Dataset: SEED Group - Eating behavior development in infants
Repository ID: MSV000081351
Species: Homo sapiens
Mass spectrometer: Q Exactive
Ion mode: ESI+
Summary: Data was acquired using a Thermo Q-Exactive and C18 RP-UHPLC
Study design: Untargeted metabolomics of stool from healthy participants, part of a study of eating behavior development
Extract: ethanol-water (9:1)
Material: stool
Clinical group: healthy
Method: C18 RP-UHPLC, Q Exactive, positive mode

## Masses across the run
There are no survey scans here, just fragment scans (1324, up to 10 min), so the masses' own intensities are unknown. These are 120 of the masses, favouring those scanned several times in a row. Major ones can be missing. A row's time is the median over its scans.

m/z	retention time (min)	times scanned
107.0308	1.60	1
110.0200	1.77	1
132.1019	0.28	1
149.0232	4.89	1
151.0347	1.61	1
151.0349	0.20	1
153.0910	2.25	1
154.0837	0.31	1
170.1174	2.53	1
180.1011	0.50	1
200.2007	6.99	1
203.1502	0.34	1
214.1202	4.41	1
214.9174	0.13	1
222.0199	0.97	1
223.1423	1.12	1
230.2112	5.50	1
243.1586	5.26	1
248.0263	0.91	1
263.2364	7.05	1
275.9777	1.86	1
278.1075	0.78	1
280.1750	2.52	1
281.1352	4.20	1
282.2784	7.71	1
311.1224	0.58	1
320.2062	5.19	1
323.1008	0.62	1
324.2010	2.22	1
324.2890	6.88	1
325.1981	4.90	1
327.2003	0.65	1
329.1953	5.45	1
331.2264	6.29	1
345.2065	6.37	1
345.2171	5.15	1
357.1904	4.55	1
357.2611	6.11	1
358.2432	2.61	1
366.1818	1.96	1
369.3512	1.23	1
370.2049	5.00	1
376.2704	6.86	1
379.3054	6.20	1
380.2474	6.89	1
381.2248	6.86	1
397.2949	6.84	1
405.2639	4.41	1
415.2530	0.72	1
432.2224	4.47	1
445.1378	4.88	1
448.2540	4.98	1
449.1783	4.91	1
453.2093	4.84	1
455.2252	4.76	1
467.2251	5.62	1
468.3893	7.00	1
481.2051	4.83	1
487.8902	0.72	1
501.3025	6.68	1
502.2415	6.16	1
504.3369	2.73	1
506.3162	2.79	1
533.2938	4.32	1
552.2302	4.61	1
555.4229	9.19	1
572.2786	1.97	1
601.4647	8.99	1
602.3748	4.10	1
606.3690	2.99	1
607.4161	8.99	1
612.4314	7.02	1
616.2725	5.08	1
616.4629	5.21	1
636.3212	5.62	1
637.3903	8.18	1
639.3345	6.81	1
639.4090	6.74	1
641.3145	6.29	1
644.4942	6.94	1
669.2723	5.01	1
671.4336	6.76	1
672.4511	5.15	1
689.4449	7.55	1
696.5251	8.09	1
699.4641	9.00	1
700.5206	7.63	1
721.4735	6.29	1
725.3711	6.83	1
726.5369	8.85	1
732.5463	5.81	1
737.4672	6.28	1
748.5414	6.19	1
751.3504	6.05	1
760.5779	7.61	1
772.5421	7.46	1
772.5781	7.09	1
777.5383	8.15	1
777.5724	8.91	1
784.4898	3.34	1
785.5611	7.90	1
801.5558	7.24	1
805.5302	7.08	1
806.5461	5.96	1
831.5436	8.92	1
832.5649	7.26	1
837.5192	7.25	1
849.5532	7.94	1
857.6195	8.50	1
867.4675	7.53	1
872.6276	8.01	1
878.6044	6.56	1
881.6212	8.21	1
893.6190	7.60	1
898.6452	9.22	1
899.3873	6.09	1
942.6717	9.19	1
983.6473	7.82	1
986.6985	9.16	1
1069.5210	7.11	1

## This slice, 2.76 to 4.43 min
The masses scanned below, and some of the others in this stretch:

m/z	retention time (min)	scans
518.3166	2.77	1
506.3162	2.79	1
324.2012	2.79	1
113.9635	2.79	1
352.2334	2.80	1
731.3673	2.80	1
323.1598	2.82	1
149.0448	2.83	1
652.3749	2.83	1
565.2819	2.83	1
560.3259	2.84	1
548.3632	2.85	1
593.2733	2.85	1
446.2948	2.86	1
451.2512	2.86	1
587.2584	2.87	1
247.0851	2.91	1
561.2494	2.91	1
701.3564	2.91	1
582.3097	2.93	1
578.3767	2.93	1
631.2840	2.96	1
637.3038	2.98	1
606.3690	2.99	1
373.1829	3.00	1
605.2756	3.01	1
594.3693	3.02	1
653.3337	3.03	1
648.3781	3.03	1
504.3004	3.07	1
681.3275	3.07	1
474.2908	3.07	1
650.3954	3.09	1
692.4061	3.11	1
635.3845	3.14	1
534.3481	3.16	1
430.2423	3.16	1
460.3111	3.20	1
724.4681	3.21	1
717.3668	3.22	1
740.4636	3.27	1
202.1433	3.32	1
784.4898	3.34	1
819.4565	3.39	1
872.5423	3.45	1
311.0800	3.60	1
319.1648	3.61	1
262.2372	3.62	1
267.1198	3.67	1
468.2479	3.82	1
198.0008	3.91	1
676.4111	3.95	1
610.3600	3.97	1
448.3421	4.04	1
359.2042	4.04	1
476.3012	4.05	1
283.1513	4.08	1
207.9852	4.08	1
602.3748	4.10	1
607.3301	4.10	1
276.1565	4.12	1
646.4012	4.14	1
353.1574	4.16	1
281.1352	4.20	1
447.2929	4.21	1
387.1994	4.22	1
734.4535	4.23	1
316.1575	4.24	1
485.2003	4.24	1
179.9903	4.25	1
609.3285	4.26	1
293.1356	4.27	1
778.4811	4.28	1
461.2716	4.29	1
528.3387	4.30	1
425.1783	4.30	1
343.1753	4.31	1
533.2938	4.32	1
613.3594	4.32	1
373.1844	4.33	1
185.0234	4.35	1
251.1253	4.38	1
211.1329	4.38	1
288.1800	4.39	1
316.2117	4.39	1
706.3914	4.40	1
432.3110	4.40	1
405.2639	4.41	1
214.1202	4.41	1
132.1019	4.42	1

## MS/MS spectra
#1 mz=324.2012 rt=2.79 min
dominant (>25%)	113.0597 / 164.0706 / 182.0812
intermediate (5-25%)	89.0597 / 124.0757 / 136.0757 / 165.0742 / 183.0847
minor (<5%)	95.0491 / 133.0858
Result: Tentative composition C14H30NO7+. This ion alone may not settle the call.
Assigned peaks:
- 89.0597 = C4H9O2+
- 113.0597 = C6H9O2+
- 124.0757 = C7H10NO+
- 136.0757 = C8H10NO+
- 164.0706 = C9H10NO2+

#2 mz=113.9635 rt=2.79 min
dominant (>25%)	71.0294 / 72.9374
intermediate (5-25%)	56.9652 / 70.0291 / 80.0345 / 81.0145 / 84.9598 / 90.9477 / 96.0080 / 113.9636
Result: Reads as iron adduct ion (FeC2H4NO+). This scan alone may not settle the call.

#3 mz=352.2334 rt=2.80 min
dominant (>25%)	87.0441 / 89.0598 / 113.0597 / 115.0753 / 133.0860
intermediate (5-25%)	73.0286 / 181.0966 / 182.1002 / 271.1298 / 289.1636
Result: Ion formula C16H34NO7+; adduct and structure open. This ion alone may not settle the call.
Assigned peaks:
- 73.0286 = C3H5O2+
- 87.0441 = C4H7O2+
- 89.0598 = C4H9O2+
- 113.0597 = C6H9O2+
- 115.0753 = C6H11O2+
- 289.1636 = C14H25O6+

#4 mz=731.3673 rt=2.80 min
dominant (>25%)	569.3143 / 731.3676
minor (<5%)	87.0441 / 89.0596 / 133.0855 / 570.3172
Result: Ion C30H60NaO18+, likely [M+Na]+ of C30H60O18; structure open.
Assigned peaks:
- 89.0596 = C4H9O2+
- 569.3143 = C24H50NaO13+ (C6H10O5 lost)
- 731.3676 = C30H60NaO18+ (precursor)
Chance of each structure for C30H60O18 [M+Na]+:
- OCCOCCOCCOCCOCCOCCOCCOCCOCCOCCOCCOCCOC1OC(CO)C(O)C(O)C1O (in silico): 16%
- none of these: 84%

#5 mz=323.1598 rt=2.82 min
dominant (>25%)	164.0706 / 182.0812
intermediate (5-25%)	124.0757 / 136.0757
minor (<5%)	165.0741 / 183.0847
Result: Tentative composition C16H23N2O5+.
Assigned peaks:
- 124.0757 = C7H10NO+ (C9H13NO4 lost)
- 136.0757 = C8H10NO+ (C8H13NO4 lost)
- 164.0706 = C9H10NO2+ (C7H13NO3 lost)
- 182.0812 = C9H12NO3+ (C7H11NO2 lost)

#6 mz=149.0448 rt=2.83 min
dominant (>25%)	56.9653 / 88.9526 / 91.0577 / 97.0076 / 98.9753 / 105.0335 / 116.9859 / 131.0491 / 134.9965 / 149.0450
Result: Tentative composition C5H9O5+. This spectrum alone may not be enough to confirm it. Much of the strong signal is not assigned to this ion.

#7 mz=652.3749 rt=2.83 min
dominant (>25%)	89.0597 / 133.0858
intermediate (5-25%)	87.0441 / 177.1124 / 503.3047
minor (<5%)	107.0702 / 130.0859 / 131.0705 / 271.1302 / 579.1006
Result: Ion C27H58NO16+, likely [M+NH4]+ of C27H54O16; structure open. Class: Organooxygen compounds.
Assigned peaks:
- 87.0441 = C4H7O2+
- 89.0597 = C4H9O2+
- 177.1124 = C8H17O4+
- 503.3047 = C22H47O12+ (C5H11NO4 lost)
Chance of each structure for C27H54O16 [M+NH4]+:
- OCCOCCOCCOCCOCCOCCOCCOCCOCCOCCOCCOC1OCC(O)C(O)C1O (in silico): 13%
- OCCOCCOCCOCCOCCOCCOCCOCCOCCOCCOCCOC1OC(CO)C(O)C1O (in silico): 3%
- COC(=O)C(O)C(O)COCCOCCOCCOCCOCCOCCOCCOCCOCCOCCOCCO (in silico): 3%
- none of these: 81%

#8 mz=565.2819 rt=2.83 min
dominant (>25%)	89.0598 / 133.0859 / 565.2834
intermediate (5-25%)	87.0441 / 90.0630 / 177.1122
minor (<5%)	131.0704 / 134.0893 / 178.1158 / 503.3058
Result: Ion C24H46NaO13+, likely [M+Na]+ of C24H46O13; structure open. This ion alone may not settle the call.
Assigned peaks:
- 87.0441 = C4H7O2+
- 89.0598 = C4H9O2+
- 177.1122 = C8H17O4+
- 565.2834 = C24H46NaO13+ (precursor)

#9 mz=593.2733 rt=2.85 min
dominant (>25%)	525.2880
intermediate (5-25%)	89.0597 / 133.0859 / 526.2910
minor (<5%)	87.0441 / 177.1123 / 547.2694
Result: Low-mass fragments fit 89.0597 C4H9O2+. Formula: undetermined. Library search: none.

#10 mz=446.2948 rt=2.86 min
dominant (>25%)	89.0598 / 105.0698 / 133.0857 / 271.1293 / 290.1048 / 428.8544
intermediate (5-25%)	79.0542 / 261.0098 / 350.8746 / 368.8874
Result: Tentative composition C19H44NO10+. Class: Organooxygen compounds.
Assigned peaks:
- 79.0542 = C6H7+
- 89.0598 = C4H9O2+
- 105.0698 = C8H9+
Chance of each structure for C19H40O10 [M+NH4]+:
- OCCOCCOCCOCCOCCCOCCOCCOCCOCCO (in silico): 8%
- nonaethylene glycol monomethyl ether, COCCOCCOCCOCCOCCOCCOCCOCCOCCO: 7%
- none of these: 85%

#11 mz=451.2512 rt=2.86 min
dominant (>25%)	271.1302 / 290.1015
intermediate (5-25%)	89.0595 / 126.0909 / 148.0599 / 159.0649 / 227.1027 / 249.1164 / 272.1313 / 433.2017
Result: Ion formula C19H40NaO10+; adduct and structure open. This ion alone may not settle the call. Much of the strong signal is not assigned to this ion.

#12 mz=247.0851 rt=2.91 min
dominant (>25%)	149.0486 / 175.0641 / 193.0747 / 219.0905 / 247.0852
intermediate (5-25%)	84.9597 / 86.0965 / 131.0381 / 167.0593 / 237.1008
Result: Reads as calcium adduct ion (CaC10H18NO2Na+).

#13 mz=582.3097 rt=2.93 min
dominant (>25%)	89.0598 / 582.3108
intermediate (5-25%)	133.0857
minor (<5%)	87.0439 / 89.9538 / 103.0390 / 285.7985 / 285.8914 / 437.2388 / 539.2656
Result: Tentative composition C27H44N5O9+. This scan alone may not settle the call.
Assigned peaks:
- 87.0439 = C4H7O2+
- 89.0598 = C4H9O2+
- 103.0390 = C4H7O3+
- 437.2388 = C21H33N4O6+ (C6H11NO3 lost)
- 582.3108 = C27H44N5O9+ (precursor)

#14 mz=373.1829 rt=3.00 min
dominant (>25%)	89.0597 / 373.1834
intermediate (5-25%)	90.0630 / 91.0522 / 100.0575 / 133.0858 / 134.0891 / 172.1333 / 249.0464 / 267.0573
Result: Low-mass fragments fit 172.1333 C9H18NO2+, 89.0597 C4H9O2+. Possible markers: 89.0597 (polyethylene glycol unit). Formula: undetermined. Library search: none.

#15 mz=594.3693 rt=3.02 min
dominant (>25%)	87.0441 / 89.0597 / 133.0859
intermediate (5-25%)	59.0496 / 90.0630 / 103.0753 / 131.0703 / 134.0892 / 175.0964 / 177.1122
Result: Level 3: related to the [M+NH4]+ ion of dodecaethylene glycol, OCCOCCOCCOCCOCCOCCOCCOCCOCCOCCOCCOCCO, with +CH2O (+30.0106 Da). That gives C25H52O14 ([M+NH4]+). The formula is firmer than the structure.
Assigned peaks:
- 87.0441 = C4H7O2+
- 89.0597 = C4H9O2+
- 103.0753 = C5H11O2+
- 131.0703 = C6H11O3+
- 175.0964 = C8H15O4+
- 177.1122 = C8H17O4+

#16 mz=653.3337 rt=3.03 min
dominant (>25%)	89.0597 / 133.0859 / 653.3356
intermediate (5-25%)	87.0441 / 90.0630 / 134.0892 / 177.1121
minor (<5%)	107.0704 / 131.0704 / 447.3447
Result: Low-mass fragments fit 89.0597 C4H9O2+, 87.0441 C4H7O2+. Possible markers: 89.0597 (polyethylene glycol unit). Formula candidates: C37H49O10+ 0.18. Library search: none.

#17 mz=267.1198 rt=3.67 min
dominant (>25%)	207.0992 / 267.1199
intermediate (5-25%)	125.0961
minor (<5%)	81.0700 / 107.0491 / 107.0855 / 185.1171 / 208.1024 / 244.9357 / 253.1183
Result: Ion C12H20NaO5+, likely [M+Na]+ of C12H20O5; structure open.
Assigned peaks:
- 81.0700 = C6H9+ (C6H11NaO5 lost)
- 107.0491 = C7H7O+
- 107.0855 = C8H11+ (C4H9NaO5 lost)
- 125.0961 = C8H13O+ (C4H7NaO4 lost)
- 185.1171 = C10H17O3+ (C2H3NaO2 lost)
- 207.0992 = C10H16NaO3+ (C2H4O2 lost)
- 267.1199 = C12H20NaO5+ (precursor)
Chance of each structure for C12H20O5 [M+Na]+:
- [(3R,5R,6S)-5-acetyloxy-2,4,6-trimethyloxan-3-yl] acetate, CC(=O)OC1C(C)OC(C)C(OC(C)=O)C1C: 10%
- [(4S,5R)-2-acetyloxy-4,5,6-trimethyloxan-3-yl] acetate, CC(=O)OC1OC(C)C(C)C(C)C1OC(C)=O: 8%
- CC(=O)OC1C(C)OC(C)C(C)C1OC(C)=O: 6%
- (4-acetyloxy-3,6-dimethyloxan-2-yl)methyl acetate, CC(=O)OCC1OC(C)CC(OC(C)=O)C1C: 5%
- CC(=O)OC1OC(C)C(OC(C)=O)C(C)C1C: 5%
- none of these: 66%

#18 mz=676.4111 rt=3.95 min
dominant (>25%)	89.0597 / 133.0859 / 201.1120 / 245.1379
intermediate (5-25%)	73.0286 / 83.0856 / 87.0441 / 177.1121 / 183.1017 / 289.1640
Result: Ion C30H62NO15+, likely [M+NH4]+ of C30H58O15; structure open.
Assigned peaks:
- 73.0286 = C3H5O2+
- 83.0856 = C6H11+
- 87.0441 = C4H7O2+
- 89.0597 = C4H9O2+
- 177.1121 = C8H17O4+
- 183.1017 = C10H15O3+
- 201.1120 = C10H17O4+
- 245.1379 = C12H21O5+
- 289.1640 = C14H25O6+
Chance of each structure for C30H58O15 [M+NH4]+:
- O=C(O)CCCCCCC(=O)OCCOCCOCCOCCOCCOCCOCCOCCOCCOCCOCCO (in silico): 7%
- O=C(CCCCCCC(=O)OCCOCCOCCOCCOCCOCCO)OCCOCCOCCOCCOCCO (in silico): 4%
- none of these: 89%

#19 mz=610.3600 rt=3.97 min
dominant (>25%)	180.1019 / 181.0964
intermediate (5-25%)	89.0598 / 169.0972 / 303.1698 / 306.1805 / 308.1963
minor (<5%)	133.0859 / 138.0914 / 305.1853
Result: Tentative composition C33H48N5O6+. This ion alone may not settle the call.
Assigned peaks:
- 138.0914 = C8H12NO+
- 169.0972 = C8H13N2O2+
- 180.1019 = C10H14NO2+
- 181.0964 = C9H13N2O2+
- 303.1698 = C17H23N2O3+
- 306.1805 = C16H24N3O3+
- 308.1963 = C16H26N3O3+

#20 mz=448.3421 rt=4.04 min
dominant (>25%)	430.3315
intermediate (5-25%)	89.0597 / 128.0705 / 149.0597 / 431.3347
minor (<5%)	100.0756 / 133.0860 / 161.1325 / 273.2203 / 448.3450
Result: Ion formula C27H46NO4+; adduct and structure open. Class: Steroids and steroid derivatives.
Assigned peaks:
- 128.0705 = C6H10NO2+
- 149.0597 = C9H9O2+
- 430.3315 = C27H44NO3+ (H2O lost)
- 448.3450 = C27H46NO4+ (precursor)

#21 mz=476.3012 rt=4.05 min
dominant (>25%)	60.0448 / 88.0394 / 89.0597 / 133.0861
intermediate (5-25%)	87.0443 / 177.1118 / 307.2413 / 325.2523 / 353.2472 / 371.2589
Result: Ion C27H42NO6+, likely [M+H]+ of C27H41NO6; structure open. Class: Steroids and steroid derivatives.
Assigned peaks:
- 60.0448 = C2H6NO+
- 87.0443 = C4H7O2+
- 88.0394 = C3H6NO2+
- 307.2413 = C23H31+ (C4H11NO6 lost)
- 325.2523 = C23H33O+ (C4H9NO5 lost)
- 353.2472 = C24H33O2+ (C3H9NO4 lost)
- 371.2589 = C24H35O3+ (C3H7NO3 lost)

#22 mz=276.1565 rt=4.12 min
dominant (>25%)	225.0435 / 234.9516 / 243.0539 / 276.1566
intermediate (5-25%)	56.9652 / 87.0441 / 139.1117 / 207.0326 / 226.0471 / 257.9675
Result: Low-mass fragments fit 139.1117 C9H15O+, 87.0441 C4H7O2+. Formula: undetermined. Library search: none.

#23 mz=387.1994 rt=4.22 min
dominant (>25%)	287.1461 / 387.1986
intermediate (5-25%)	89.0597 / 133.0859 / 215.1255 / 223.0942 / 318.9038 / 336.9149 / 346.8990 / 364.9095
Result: Low-mass fragments fit 89.0597 C4H9O2+. Formula: undetermined. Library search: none.

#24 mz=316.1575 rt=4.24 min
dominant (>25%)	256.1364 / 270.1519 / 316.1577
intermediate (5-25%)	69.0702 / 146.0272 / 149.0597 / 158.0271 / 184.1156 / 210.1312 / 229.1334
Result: Losses from the precursor: CH2O2 to 270.1519, C2H4O2 to 256.1364. Formula candidates: C15H26NO4S+ 0.87. The first would be C15H25NO4S as [M+H]+. If C15H26NO4S+: assigned ions: 270.1519 C14H24NO2S+, 256.1364 C13H22NO2S+, 210.1312 C12H20NS+, 184.1156 C10H18NS+, 158.0271 C6H8NO2S+, 149.0597 C9H9O2+, 146.0272 C5H8NO2S+, 69.0702 C5H9+. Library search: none.

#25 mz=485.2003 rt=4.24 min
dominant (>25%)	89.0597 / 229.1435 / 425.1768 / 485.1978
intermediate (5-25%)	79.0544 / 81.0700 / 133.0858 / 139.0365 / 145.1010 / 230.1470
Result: Low-mass fragments fit 145.1010 C11H13+, 89.0597 C4H9O2+, 81.0700 C6H9+, 79.0544 C6H7+. Possible markers: 89.0597 (polyethylene glycol unit). Formula candidates: C21H34NaO11+ 0.09. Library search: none.

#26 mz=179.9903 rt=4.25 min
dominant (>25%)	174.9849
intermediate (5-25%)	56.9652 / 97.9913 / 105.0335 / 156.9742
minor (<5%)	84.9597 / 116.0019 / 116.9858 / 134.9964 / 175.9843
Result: Reads as calcium adduct ion (CaC5H6N3S+).

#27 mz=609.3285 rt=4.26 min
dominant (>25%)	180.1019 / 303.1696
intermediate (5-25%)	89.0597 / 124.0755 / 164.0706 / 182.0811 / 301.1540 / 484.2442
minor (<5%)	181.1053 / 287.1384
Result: Ion C33H45N4O7+, likely [M+H]+ of C33H44N4O7; structure open. Class: Tetrapyrroles and derivatives.
Assigned peaks:
- 124.0755 = C7H10NO+
- 164.0706 = C9H10NO2+
- 180.1019 = C10H14NO2+
- 182.0811 = C9H12NO3+
- 287.1384 = C16H19N2O3+
- 301.1540 = C17H21N2O3+
- 303.1696 = C17H23N2O3+
- 484.2442 = C26H34N3O6+ (C7H11NO lost)

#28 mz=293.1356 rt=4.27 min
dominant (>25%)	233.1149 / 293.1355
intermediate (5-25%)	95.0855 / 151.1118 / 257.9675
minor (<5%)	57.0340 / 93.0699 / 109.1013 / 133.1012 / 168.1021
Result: Tentative composition C14H22NaO5+.
Assigned peaks:
- 57.0340 = C3H5O+
- 93.0699 = C7H9+
- 95.0855 = C7H11+ (C7H11NaO5 lost)
- 109.1013 = C8H13+ (C6H9NaO5 lost)
- 151.1118 = C10H15O+ (C4H7NaO4 lost)
- 233.1149 = C12H18NaO3+ (C2H4O2 lost)
- 293.1355 = C14H22NaO5+ (precursor)

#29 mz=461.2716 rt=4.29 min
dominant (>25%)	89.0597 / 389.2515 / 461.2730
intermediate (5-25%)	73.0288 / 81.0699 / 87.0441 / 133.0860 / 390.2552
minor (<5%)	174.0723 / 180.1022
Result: Ion C21H42NaO9+, likely [M+Na]+ of C21H42O9; structure open. This ion alone may not settle the call.
Assigned peaks:
- 73.0288 = C3H5O2+
- 81.0699 = C6H9+
- 87.0441 = C4H7O2+
- 89.0597 = C4H9O2+
- 461.2730 = C21H42NaO9+ (precursor)

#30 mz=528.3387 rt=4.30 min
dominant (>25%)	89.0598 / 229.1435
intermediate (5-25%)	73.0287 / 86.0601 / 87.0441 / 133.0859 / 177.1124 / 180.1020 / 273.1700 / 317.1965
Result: Ion C24H50NO11+, likely [M+NH4]+ of C24H46O11; structure open.
Assigned peaks:
- 73.0287 = C3H5O2+
- 87.0441 = C4H7O2+
- 89.0598 = C4H9O2+
- 177.1124 = C8H17O4+
- 180.1020 = C10H14NO2+
- 229.1435 = C12H21O4+
- 273.1700 = C14H25O5+
Chance of each structure for C24H46O11 [M+NH4]+:
- O=C(O)CCCCCCCCC(=O)OCCOCCOCCOCCOCCOCCOCCO (in silico): 10%
- O=C(CCCCCCCCC(=O)OCCOCCOCCOCCO)OCCOCCOCCO (in silico): 4%
- none of these: 86%

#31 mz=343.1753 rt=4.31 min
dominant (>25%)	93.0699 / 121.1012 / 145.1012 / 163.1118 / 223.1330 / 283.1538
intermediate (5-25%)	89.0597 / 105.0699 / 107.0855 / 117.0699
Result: Ion C17H27O7+, likely [M+H]+ of C17H26O7; structure open.
Assigned peaks:
- 89.0597 = C4H9O2+
- 93.0699 = C7H9+
- 105.0699 = C8H9+
- 107.0855 = C8H11+
- 117.0699 = C9H9+
- 121.1012 = C9H13+
- 145.1012 = C11H13+ (C6H14O7 lost)
- 163.1118 = C11H15O+ (C6H12O6 lost)
- 223.1330 = C13H19O3+ (C4H8O4 lost)
- 283.1538 = C15H23O5+ (C2H4O2 lost)

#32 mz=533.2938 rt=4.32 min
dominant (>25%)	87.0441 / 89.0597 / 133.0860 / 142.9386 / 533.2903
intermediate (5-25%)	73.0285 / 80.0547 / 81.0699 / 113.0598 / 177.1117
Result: Appears at about the same time as scan 30, and the two masses fit one molecule, C24H46O11, as [M+NH4]+ there and [M+Na]+ here. That would make the ion C24H46NaO11+.
Assigned peaks:
- 73.0285 = C3H5O2+
- 81.0699 = C6H9+
- 87.0441 = C4H7O2+
- 89.0597 = C4H9O2+
- 113.0598 = C6H9O2+
- 177.1117 = C8H17O4+
- 533.2903 = C24H46NaO11+ (precursor)

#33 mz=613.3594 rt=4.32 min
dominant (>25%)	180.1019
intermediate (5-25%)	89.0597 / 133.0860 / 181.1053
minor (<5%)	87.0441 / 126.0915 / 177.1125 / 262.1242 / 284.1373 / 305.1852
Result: Tentative composition C33H49N4O7+.
Assigned peaks:
- 180.1019 = C10H14NO2+
- 305.1852 = C17H25N2O3+

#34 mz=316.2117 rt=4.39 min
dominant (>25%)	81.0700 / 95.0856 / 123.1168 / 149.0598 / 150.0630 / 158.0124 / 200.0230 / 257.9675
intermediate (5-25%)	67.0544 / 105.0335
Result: Tentative composition C16H30NO5+.
Assigned peaks:
- 67.0544 = C5H7+
- 81.0700 = C6H9+
- 95.0856 = C7H11+
- 105.0335 = C7H5O+
- 123.1168 = C9H15+ (C7H15NO5 lost)
- 149.0598 = C9H9O2+

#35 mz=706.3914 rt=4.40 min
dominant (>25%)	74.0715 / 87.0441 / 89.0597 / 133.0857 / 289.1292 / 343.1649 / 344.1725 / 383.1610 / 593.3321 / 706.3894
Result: Low-mass fragments fit 89.0597 C4H9O2+, 87.0441 C4H7O2+, 74.0715 C2H8N3+. Possible markers: 89.0597 (polyethylene glycol unit). Formula: undetermined. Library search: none.

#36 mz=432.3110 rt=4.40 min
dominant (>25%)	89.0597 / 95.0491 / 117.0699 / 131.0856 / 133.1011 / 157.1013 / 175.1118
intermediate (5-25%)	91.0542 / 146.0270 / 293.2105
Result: Ion formula C26H42NO4+; adduct and structure open.
Assigned peaks:
- 91.0542 = C7H7+
- 95.0491 = C6H7O+
- 117.0699 = C9H9+
- 131.0856 = C10H11+
- 157.1013 = C12H13+
- 175.1118 = C12H15O+
- 293.2105 = C18H29O3+ (C8H13NO lost)

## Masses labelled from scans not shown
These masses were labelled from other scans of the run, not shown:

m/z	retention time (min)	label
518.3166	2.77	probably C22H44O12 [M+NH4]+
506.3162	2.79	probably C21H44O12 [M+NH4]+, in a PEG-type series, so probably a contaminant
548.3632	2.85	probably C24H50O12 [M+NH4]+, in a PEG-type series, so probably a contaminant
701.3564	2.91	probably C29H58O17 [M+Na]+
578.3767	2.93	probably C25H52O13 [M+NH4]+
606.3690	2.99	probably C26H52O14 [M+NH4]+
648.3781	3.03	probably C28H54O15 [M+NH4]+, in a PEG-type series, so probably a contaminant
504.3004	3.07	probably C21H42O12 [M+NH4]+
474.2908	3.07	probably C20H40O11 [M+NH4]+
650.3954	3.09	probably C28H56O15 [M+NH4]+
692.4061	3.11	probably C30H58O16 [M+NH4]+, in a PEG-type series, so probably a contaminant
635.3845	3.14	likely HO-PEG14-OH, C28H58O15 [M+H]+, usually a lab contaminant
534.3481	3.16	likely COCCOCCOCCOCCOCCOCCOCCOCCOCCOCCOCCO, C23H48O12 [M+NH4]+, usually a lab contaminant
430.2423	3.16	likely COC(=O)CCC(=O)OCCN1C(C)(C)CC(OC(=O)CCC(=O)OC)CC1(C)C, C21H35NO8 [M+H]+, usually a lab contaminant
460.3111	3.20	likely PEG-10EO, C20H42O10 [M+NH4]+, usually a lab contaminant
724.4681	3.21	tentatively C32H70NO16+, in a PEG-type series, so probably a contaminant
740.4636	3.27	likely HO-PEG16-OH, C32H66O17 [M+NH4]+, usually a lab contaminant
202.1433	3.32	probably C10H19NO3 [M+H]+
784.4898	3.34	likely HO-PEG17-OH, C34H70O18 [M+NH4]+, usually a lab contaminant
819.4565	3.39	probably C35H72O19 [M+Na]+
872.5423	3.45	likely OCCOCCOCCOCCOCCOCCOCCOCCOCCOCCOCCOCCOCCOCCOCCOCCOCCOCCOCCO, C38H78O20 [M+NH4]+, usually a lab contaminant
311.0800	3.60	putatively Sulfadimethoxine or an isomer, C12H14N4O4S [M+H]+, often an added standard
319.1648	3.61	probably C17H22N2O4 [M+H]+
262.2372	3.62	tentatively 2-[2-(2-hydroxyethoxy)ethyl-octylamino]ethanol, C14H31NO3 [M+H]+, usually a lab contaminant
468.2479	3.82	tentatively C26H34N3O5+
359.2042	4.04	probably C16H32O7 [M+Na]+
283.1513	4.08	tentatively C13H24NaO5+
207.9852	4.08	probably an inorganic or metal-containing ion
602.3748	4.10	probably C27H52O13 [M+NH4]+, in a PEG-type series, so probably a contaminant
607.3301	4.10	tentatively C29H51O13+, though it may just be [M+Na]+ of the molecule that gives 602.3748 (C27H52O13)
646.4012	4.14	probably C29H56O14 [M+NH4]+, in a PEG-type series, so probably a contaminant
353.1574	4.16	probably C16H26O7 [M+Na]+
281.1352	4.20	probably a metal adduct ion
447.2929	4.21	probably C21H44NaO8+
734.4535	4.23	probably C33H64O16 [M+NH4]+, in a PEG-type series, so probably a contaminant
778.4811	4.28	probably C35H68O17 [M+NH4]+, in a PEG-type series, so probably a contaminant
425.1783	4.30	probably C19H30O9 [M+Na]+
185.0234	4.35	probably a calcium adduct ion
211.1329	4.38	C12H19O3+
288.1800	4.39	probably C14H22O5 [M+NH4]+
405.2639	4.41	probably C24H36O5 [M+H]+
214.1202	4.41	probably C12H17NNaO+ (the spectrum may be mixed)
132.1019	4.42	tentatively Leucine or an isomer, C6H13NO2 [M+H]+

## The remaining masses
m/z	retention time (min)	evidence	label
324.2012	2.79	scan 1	tentatively C14H30NO7+
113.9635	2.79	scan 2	probably an iron adduct ion
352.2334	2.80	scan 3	probably C16H34NO7+
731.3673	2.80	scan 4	probably C30H60O18 [M+Na]+
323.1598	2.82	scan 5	tentatively C16H23N2O5+
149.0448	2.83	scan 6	tentatively C5H9O5+ (the spectrum may be mixed)
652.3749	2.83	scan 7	probably C27H54O16 [M+NH4]+
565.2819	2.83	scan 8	probably C24H46O13 [M+Na]+
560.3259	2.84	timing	probably [M+NH4]+ of the molecule that gives 565.2819 (C24H46O13)
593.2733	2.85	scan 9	unlabelled
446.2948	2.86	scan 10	tentatively C19H44NO10+
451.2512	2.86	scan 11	probably C19H40NaO10+ (the spectrum may be mixed)
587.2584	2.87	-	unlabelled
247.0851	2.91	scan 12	probably a calcium adduct ion
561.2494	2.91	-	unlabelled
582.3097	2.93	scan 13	tentatively C27H44N5O9+
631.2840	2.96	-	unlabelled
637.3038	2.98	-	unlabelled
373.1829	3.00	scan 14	unlabelled
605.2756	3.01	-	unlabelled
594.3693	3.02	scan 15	probably C25H52O14 [M+NH4]+, in a PEG-type series, so probably a contaminant
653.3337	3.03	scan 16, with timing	probably [M+Na]+ of the molecule that gives 648.3781 (C28H54O15), in a PEG-type series, so probably a contaminant
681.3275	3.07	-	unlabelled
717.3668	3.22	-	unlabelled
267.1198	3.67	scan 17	probably C12H20O5 [M+Na]+
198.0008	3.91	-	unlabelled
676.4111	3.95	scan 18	probably C30H58O15 [M+NH4]+
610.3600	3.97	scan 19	tentatively C33H48N5O6+
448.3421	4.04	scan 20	C27H46NO4+
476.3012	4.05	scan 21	probably C27H41NO6 [M+H]+
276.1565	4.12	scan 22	unlabelled
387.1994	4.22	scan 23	unlabelled
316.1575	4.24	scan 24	unlabelled
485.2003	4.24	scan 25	unlabelled
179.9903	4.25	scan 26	probably a calcium adduct ion
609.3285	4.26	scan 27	probably C33H44N4O7 [M+H]+
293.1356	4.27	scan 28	tentatively C14H22NaO5+
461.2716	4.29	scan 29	probably C21H42O9 [M+Na]+
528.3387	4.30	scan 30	probably C24H46O11 [M+NH4]+
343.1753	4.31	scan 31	probably C17H26O7 [M+H]+
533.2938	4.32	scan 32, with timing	probably [M+Na]+ of the molecule that gives 528.3387 (C24H46O11)
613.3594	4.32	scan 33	tentatively C33H49N4O7+
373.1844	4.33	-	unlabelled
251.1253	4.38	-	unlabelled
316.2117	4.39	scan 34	tentatively C16H30NO5+
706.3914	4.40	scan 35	unlabelled
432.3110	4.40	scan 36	C26H42NO4+

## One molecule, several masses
- At 2.83 min, 2 masses probably come from one molecule, C24H46O13: 565.2819 [M+Na]+ and 560.3259 [M+NH4]+.
- At 3.03 min, 2 masses probably come from one molecule, C28H54O15, in a PEG-type series, so probably a contaminant: 648.3781 [M+NH4]+ and 653.3337 [M+Na]+.
- At 4.30 min, 2 masses probably come from one molecule, C24H46O11: 528.3387 [M+NH4]+ and 533.2938 [M+Na]+.